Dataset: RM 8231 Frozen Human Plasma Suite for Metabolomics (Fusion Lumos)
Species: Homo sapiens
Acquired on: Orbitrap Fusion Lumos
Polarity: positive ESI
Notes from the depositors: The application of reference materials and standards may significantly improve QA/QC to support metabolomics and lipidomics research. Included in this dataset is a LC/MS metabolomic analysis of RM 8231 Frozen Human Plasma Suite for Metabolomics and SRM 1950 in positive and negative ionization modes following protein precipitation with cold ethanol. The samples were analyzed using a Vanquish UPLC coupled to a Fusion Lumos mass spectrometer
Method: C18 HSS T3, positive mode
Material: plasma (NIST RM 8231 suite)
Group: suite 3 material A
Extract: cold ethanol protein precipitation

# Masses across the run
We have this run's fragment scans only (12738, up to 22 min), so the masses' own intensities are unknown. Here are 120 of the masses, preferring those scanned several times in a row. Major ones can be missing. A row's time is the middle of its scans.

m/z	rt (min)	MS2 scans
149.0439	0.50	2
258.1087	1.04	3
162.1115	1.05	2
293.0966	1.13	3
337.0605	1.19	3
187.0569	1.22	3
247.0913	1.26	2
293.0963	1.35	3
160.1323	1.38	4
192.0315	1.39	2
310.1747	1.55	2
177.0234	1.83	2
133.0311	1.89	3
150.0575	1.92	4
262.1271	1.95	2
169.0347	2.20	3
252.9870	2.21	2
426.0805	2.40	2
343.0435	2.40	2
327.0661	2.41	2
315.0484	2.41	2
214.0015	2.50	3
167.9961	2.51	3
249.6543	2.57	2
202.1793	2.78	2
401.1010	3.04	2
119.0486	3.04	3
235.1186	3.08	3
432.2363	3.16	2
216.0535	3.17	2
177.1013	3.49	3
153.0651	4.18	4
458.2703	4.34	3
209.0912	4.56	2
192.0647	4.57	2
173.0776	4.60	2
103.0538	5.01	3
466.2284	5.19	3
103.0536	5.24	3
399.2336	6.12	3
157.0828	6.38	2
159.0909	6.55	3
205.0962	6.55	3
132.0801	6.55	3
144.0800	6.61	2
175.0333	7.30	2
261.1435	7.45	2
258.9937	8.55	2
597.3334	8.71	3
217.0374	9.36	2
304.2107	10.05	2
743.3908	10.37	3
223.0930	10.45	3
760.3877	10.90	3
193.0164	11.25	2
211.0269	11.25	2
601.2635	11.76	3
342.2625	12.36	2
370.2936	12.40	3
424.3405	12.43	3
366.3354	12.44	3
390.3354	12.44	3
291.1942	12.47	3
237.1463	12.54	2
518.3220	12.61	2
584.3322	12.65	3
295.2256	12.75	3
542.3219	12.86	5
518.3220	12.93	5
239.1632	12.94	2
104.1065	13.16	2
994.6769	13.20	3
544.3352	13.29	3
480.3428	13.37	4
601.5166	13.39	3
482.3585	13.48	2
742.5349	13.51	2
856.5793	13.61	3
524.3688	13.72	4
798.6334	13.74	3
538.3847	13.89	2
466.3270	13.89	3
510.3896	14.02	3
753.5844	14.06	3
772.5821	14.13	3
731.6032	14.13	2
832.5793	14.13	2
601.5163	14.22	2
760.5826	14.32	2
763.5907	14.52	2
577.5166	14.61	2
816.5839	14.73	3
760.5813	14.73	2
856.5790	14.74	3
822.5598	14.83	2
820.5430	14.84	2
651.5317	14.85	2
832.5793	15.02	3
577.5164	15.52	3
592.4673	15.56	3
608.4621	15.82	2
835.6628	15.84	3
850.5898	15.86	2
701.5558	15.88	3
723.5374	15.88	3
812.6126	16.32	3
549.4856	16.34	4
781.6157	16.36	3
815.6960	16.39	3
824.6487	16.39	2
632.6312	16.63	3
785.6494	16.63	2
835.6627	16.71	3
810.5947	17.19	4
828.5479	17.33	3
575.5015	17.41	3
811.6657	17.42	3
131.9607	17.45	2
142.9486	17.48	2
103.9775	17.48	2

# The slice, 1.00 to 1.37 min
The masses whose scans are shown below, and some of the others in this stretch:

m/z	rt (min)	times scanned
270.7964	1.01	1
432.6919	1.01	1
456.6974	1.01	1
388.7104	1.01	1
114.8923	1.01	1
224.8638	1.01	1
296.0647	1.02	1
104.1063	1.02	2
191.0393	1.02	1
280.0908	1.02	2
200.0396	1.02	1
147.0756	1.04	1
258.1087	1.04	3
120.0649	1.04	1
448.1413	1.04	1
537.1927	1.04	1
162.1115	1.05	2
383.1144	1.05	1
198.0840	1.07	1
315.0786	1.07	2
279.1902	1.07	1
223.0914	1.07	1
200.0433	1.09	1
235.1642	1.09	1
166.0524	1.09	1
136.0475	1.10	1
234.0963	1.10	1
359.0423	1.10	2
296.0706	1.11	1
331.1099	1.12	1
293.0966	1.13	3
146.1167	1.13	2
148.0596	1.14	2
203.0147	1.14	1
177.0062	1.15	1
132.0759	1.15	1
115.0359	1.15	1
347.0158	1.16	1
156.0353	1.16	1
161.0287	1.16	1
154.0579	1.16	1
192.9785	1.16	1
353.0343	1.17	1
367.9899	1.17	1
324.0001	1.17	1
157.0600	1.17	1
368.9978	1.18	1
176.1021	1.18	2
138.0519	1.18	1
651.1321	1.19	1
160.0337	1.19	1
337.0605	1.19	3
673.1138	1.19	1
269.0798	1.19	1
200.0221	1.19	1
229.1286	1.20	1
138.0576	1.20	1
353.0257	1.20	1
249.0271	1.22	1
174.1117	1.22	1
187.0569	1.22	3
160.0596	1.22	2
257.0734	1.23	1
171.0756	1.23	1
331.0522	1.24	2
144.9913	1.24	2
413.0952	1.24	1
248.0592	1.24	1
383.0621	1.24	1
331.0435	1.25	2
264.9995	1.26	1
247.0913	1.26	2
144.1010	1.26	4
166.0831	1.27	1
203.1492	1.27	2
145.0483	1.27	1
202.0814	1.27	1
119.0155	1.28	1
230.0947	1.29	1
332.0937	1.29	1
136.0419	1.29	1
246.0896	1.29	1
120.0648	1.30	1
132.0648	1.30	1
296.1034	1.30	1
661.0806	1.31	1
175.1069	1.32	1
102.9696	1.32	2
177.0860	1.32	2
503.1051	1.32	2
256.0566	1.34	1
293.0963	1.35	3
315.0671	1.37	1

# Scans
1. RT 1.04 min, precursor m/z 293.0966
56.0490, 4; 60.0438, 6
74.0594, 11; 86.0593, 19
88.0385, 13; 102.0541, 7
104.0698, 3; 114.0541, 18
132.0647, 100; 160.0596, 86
C10H16N2O8, seen as [M+H]+. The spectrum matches EDTA, O=C(O)CN(CCN(CC(=O)O)CC(=O)O)CC(=O)O (MSI level 2). Class: Organic acids and derivatives / Carboxylic acids and derivatives.
Peaks: 56.0490 C3H6N+ | 60.0438 C2H6NO+ | 74.0594 C3H8NO+ | 86.0593 C4H8NO+ | 88.0385 C3H6NO2+ | 102.0541 C4H8NO2+ | 104.0698 C4H10NO2+ | 114.0541 C5H8NO2+ | 132.0647 C5H10NO3+ | 160.0596 C6H10NO4+

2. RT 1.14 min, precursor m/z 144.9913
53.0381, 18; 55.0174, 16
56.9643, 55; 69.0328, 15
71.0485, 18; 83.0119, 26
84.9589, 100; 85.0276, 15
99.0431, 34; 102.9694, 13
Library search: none. No confident formula. By mass alone: 83.0119 C4H3O2+.

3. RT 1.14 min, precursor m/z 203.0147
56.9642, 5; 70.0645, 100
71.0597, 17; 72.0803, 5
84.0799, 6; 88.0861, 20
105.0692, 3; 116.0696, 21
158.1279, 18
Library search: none. No confident formula.

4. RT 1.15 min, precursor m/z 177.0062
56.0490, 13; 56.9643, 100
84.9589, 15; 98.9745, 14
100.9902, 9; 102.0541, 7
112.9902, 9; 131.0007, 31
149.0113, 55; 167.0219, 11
Reads as metal adduct ion. (p = 0.73)

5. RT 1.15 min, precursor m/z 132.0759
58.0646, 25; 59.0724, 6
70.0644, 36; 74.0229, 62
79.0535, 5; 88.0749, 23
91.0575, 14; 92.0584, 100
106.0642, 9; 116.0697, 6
Composition C4H10N3O2+; not identified further. This scan alone may not settle the call.

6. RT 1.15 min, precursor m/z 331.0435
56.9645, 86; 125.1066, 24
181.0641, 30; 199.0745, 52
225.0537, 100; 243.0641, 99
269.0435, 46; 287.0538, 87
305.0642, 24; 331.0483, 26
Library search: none. No confident formula. Neutral losses: CO2 to 287.0538. By mass alone: 125.1066 C7H13N2+.

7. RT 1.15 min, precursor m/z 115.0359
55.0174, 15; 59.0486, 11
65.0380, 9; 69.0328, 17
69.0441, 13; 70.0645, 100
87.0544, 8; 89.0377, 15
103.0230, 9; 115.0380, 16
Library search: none. No confident formula. By mass alone: 69.0441 C3H5N2+, 59.0486 C3H7O+.

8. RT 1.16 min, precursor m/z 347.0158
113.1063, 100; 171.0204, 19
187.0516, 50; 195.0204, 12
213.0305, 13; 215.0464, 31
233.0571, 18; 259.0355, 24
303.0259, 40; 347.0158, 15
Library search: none. No confident formula. Neutral losses: CO2 to 303.0259. By mass alone: 113.1063 C6H13N2+.

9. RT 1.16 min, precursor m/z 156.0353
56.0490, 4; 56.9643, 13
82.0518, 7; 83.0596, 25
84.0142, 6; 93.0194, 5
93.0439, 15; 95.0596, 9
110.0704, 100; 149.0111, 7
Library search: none. No confident formula. By mass alone: 95.0596 C5H7N2+, 93.0439 C5H5N2+, 83.0596 C4H7N2+.

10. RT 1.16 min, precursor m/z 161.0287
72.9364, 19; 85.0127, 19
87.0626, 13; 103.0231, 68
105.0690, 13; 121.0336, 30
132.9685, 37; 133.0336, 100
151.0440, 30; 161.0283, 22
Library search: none. No confident formula. Neutral losses: CO to 133.0336.

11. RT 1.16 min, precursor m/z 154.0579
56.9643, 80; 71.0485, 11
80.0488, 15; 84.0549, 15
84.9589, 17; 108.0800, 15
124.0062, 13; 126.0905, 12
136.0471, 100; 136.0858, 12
Composition C4H9N3NaO2+; not identified further. This scan alone may not settle the call.

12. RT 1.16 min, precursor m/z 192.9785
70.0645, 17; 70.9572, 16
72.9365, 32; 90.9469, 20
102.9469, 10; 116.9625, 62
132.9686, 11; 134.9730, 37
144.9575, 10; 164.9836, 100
Reads as iron adduct ion (FeC4H9O5+). (p = 0.93)

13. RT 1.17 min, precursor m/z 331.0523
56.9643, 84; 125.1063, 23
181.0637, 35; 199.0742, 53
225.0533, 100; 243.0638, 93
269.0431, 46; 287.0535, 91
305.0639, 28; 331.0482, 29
Composition C10H16KN2O8+; not identified further. This ion alone may not settle the call.

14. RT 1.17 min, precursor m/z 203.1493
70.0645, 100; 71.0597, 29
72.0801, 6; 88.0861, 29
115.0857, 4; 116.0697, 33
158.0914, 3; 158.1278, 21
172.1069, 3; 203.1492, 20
[M+H]+ of C8H18N4O2; best candidate, uncertain: Symmetric dimethylarginine, CN=C(NC)NCCCC(N)C(=O)O. (p = 0.52). Likely class: Carboxylic acids and derivatives.
Ranked candidates for C8H18N4O2 [M+H]+: Symmetric dimethylarginine, CN=C(NC)NCCCC(N)C(=O)O: 0.52 | N,N-dimethylarginine, [H]N=C(NCCCC(N)C(=O)O)N(C)C: 0.12 | not listed: 0.36
Peaks: 70.0645 C4H8N+ | 71.0597 C3H7N2+ | 72.0801 C4H10N+ | 88.0861 C3H10N3+ | 115.0857 C5H11N2O+ | 116.0697 C5H10NO2+ | 158.1278 C7H16N3O+ | 203.1492 C8H19N4O2+ (precursor)

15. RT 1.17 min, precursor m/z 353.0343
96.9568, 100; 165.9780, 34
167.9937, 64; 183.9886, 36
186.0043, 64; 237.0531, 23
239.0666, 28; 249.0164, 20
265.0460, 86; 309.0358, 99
Reads as metal adduct ion. (p = 0.65)

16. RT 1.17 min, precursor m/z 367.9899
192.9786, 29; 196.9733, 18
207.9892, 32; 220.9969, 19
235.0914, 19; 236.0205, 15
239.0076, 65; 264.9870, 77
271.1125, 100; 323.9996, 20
Reads as iron adduct ion (FeC9H14NO11+). (p = 0.84)

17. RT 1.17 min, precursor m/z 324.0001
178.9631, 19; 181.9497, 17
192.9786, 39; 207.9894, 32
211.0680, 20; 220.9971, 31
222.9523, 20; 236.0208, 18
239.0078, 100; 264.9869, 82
Reads as iron adduct ion (FeC8H14NO9+). (p = 0.82)

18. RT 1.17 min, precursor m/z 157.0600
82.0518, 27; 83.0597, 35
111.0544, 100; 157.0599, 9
Likely O=C(O)C(O)Cc1c[nH]cn1 (C6H8N2O3, [M+H]+). (p = 0.81). Likely class: Azoles.
Ranked candidates for C6H8N2O3 [M+H]+: O=C(O)C(O)Cc1c[nH]cn1: 0.81 | not listed: 0.19
Peaks: 83.0597 C4H7N2+ | 111.0544 C5H7N2O+ | 157.0599 C6H9N2O3+ (precursor)

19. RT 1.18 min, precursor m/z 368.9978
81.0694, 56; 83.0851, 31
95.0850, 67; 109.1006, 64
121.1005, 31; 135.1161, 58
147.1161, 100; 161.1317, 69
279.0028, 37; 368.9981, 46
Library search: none. No confident formula. By mass alone: 161.1317 C12H17+, 147.1161 C11H15+, 135.1161 C10H15+, 121.1005 C9H13+, 109.1006 C8H13+, 95.0850 C7H11+, 83.0851 C6H11+, 81.0694 C6H9+.

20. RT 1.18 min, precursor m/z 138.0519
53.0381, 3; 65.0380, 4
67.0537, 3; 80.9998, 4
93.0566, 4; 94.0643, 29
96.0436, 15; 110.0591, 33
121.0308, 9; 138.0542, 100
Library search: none. No confident formula. By mass alone: 96.0436 C5H6NO+, 67.0537 C5H7+, 53.0381 C4H5+.

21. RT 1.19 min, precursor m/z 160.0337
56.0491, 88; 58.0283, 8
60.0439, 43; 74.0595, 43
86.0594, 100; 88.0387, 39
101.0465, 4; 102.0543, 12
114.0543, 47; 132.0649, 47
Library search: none. No confident formula. By mass alone: 88.0387 C3H6NO2+, 60.0439 C2H6NO+, 58.0283 C2H4NO+.

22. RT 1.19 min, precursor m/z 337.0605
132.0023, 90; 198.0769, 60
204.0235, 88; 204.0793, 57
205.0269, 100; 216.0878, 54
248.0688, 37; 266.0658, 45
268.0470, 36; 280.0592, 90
Appears at about the same time as scan 1, and the two masses fit one molecule, C10H16N2O8, as [M+H]+ there and [M+2Na-H]+ here. From this scan alone: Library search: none. No confident formula.

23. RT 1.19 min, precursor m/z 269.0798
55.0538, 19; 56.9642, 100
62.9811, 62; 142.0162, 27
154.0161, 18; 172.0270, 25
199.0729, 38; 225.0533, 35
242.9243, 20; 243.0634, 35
Reads as calcium adduct ion (CaC10H17N2O4+). (p = 0.51)

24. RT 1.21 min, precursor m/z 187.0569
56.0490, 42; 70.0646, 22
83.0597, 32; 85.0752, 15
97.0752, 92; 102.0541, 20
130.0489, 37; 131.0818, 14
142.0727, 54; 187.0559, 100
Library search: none. No confident formula. By mass alone: 130.0489 C5H8NO3+, 83.0597 C4H7N2+, 56.0490 C3H6N+.

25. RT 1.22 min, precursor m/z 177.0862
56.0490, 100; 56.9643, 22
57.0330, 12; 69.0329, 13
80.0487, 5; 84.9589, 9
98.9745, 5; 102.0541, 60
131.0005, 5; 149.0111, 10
C6H13N2O4+; most likely C6H12N2O4 as [M+H]+. No structure assigned. (p = 0.71).
Ranked candidates for C6H12N2O4 [M+H]+: Ethylenediaminediacetic acid, O=C(O)CNCCNCC(=O)O: 0.44 | 2-amino-4-(2-aminoacetyl)oxybutanoic acid, NCC(=O)OCCC(N)C(=O)O: 0.19 | 2-amino-3-(carboxymethylamino)butanoic acid, CC(NCC(=O)O)C(N)C(=O)O: 0.06 | not listed: 0.31
Peaks: 56.0490 C3H6N+ | 57.0330 C3H5O+ | 69.0329 C4H5O+ | 80.0487 C5H6N+ | 102.0541 C4H8NO2+

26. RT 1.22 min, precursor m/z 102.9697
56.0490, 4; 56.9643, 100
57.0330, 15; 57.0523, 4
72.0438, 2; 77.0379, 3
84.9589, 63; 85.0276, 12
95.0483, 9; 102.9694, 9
Reads as calcium adduct ion (CaCH3O3+). (p = 0.91)

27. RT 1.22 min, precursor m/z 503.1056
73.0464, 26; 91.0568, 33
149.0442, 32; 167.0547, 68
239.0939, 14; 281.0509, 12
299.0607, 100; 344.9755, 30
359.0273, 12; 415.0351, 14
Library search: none. No confident formula. By mass alone: 167.0547 C6H7N4O2+, 149.0442 C6H5N4O+.

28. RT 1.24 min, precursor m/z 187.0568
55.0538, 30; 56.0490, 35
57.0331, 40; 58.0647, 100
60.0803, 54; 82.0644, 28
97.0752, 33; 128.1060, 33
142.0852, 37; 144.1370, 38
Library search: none. No confident formula. By mass alone: 82.0644 C5H8N+, 57.0331 C3H5O+, 56.0490 C3H6N+, 55.0538 C4H7+.

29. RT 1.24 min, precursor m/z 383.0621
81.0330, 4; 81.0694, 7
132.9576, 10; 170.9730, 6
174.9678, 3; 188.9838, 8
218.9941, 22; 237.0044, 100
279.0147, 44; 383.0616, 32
Reads as iron adduct ion (FeC12H23O10+). (p = 0.50)

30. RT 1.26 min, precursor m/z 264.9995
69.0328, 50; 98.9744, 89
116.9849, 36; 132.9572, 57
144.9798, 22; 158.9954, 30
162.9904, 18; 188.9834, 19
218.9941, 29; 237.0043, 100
Reads as metal adduct ion. (p = 0.54)

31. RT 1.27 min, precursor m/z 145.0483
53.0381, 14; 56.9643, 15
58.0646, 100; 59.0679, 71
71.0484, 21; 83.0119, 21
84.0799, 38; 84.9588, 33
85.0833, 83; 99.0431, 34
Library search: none. No confident formula. Neutral losses: CH2O2 to 99.0431, C2H2O3 to 71.0484. By mass alone: 99.0431 C5H7O2+, 83.0119 C4H3O2+, 71.0484 C4H7O+, 53.0381 C4H5+.

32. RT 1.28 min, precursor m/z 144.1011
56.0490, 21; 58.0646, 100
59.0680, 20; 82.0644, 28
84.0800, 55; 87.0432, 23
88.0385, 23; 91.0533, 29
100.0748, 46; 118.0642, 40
Ion formula probably C7H14NO2+. This scan alone may not settle the call. (p = 0.87).
Peaks: 56.0490 C3H6N+ | 58.0646 C3H8N+ | 82.0644 C5H8N+ | 84.0800 C5H10N+ | 87.0432 C4H7O2+ | 88.0385 C3H6NO2+ | 91.0533 C7H7+ | 100.0748 C5H10NO+

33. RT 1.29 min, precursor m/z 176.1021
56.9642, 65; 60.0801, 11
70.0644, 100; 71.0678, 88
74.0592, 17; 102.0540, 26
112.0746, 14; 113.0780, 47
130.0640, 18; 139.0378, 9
Composition C6H14N3O3+; not identified further.

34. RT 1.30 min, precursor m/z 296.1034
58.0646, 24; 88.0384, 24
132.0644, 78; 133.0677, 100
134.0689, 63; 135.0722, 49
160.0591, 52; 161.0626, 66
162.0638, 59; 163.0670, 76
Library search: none. No confident formula. By mass alone: 132.0644 C5H10NO3+, 88.0384 C3H6NO2+, 58.0646 C3H8N+.

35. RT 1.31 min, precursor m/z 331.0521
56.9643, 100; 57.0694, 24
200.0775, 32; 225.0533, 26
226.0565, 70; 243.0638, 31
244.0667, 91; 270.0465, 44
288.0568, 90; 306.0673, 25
Ion formula probably C10H16KN2O8+. This ion alone may not settle the call.

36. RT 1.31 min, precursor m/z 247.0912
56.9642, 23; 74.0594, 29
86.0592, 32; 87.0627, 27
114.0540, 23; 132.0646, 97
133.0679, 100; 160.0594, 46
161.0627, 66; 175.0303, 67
Ion formula probably C9H15N2O6+. (p = 0.71). Likely class: Carboxylic acids and derivatives.
Ranked candidates for C9H16N2O7 [M+H-H2O]+: O=C(O)CN(CO)CCN(CC(=O)O)CC(=O)O: 0.24 | not listed: 0.76
Peaks: 74.0594 C3H8NO+ | 86.0592 C4H8NO+ | 114.0540 C5H8NO2+ | 132.0646 C5H10NO3+ | 160.0594 C6H10NO4+

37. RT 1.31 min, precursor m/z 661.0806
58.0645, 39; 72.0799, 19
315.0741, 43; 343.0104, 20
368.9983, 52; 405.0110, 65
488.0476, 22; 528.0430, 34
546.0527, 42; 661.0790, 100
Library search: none. No confident formula. By mass alone: 72.0799 C4H10N+, 58.0645 C3H8N+.

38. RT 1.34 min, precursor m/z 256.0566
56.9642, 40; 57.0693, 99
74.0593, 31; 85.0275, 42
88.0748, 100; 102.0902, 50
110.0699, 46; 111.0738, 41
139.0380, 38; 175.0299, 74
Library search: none. No confident formula. By mass alone: 139.0380 C7H7O3+, 110.0699 C5H8N3+, 102.0902 C5H12NO+, 88.0748 C4H10NO+, 85.0275 C4H5O2+, 74.0593 C3H8NO+, 57.0693 C4H9+. Often a marker: 110.0699 (histidine immonium); isomers are possible.

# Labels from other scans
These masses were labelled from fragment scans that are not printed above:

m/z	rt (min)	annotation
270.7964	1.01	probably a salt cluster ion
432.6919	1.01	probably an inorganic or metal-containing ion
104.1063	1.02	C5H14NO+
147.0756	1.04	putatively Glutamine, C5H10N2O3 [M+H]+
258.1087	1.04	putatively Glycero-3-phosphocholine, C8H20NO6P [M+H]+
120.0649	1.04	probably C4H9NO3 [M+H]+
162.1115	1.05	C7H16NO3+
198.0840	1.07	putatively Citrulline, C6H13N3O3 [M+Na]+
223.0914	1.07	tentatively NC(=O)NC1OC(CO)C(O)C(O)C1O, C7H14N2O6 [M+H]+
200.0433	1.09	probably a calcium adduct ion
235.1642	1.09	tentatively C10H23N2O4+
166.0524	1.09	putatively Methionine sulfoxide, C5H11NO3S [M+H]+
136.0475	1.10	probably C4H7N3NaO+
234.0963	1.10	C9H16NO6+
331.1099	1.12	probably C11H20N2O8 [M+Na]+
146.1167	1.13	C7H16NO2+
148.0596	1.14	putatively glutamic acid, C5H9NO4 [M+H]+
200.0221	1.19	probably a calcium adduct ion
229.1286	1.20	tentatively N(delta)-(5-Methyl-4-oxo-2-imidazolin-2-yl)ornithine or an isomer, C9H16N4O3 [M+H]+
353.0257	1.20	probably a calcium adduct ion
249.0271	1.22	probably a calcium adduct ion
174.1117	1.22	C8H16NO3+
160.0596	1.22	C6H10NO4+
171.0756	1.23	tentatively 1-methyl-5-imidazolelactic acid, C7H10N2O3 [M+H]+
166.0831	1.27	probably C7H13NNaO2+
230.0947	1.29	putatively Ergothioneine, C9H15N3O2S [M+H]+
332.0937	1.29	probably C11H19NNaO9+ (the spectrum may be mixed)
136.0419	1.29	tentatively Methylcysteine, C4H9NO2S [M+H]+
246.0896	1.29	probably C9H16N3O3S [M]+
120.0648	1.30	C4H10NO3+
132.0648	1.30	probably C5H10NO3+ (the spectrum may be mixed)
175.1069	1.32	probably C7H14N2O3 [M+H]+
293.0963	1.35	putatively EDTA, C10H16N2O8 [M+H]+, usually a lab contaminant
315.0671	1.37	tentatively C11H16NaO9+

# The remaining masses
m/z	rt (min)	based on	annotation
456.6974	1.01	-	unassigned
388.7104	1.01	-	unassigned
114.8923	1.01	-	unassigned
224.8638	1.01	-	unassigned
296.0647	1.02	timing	probably [M+K]+ of the molecule that gives 258.1087 (putatively Glycero-3-phosphocholine)
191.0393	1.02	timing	probably [M+2Na-H]+ of the molecule that gives 147.0756 (putatively Glutamine)
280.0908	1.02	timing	probably [M+Na]+ of the molecule that gives 258.1087 (putatively Glycero-3-phosphocholine)
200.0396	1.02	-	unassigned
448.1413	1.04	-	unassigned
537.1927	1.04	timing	probably [2M+Na]+ of the molecule that gives 258.1087 (putatively Glycero-3-phosphocholine)
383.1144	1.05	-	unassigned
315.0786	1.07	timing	probably [M+Na]+ of the molecule that gives 293.0966 (putatively EDTA), usually a lab contaminant
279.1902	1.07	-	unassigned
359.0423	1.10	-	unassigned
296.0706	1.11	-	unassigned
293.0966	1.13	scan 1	putatively EDTA, C10H16N2O8 [M+H]+, usually a lab contaminant
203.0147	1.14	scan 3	unassigned
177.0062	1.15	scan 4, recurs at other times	probably a metal adduct ion (perhaps background, or a peak's tail)
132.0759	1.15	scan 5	probably C4H10N3O2+
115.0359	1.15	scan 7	unassigned
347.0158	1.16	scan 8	unassigned
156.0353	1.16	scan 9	unassigned
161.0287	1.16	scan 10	unassigned
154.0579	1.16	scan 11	probably C4H9N3NaO2+
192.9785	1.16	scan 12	probably an iron adduct ion
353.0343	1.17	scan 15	probably a metal adduct ion
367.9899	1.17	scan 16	probably an iron adduct ion
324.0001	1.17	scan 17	probably an iron adduct ion
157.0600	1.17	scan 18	likely O=C(O)C(O)Cc1c[nH]cn1, C6H8N2O3 [M+H]+
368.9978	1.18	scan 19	unassigned
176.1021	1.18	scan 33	probably C6H14N3O3+
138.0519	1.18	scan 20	unassigned
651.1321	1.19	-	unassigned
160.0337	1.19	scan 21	unassigned
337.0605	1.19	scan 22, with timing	probably [M+2Na-H]+ of the molecule that gives 293.0966 (putatively EDTA), usually a lab contaminant
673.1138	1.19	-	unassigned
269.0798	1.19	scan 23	probably a calcium adduct ion
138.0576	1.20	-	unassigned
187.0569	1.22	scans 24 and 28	unassigned
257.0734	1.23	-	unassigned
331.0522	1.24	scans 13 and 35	probably C10H16KN2O8+
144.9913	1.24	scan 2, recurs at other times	unassigned (perhaps background, or a peak's tail)
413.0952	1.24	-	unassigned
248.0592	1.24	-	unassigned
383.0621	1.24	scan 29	probably an iron adduct ion
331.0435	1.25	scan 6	unassigned
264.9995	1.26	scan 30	probably a metal adduct ion
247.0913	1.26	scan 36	tentatively C9H15N2O6+
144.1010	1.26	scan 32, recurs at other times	tentatively C7H14NO2+ (perhaps background, or a peak's tail)
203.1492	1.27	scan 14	tentatively Symmetric dimethylarginine, C8H18N4O2 [M+H]+
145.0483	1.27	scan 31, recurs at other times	unassigned (perhaps background, or a peak's tail)
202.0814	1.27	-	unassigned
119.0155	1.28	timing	probably [M+H-NH3]+ of the molecule that gives 136.0419 (tentatively Methylcysteine)
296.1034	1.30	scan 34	unassigned
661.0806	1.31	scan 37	unassigned
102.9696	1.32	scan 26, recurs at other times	probably a calcium adduct ion (perhaps background, or a peak's tail)
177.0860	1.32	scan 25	probably C6H12N2O4 [M+H]+
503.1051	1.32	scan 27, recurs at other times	unassigned (perhaps background, or a peak's tail)
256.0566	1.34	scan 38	unassigned

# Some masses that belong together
- At 1.04 min, 2 masses probably come from one molecule, putatively Glutamine (C5H10N2O3): 147.0756 [M+H]+ and 191.0393 [M+2Na-H]+.
- At 1.04 min, 4 masses probably come from one molecule, putatively Glycero-3-phosphocholine (C8H20NO6P): 258.1087 [M+H]+, 280.0908 [M+Na]+, 296.0647 [M+K]+ and 537.1927 [2M+Na]+.
- At 1.13 min, 3 masses probably come from one molecule, putatively EDTA (C10H16N2O8), usually a lab contaminant: 293.0966 [M+H]+, 315.0786 [M+Na]+ and 337.0605 [M+2Na-H]+.
- At 1.29 min, 2 masses probably come from one molecule, tentatively Methylcysteine (C4H9NO2S): 136.0419 [M+H]+ and 119.0155 [M+H-NH3]+.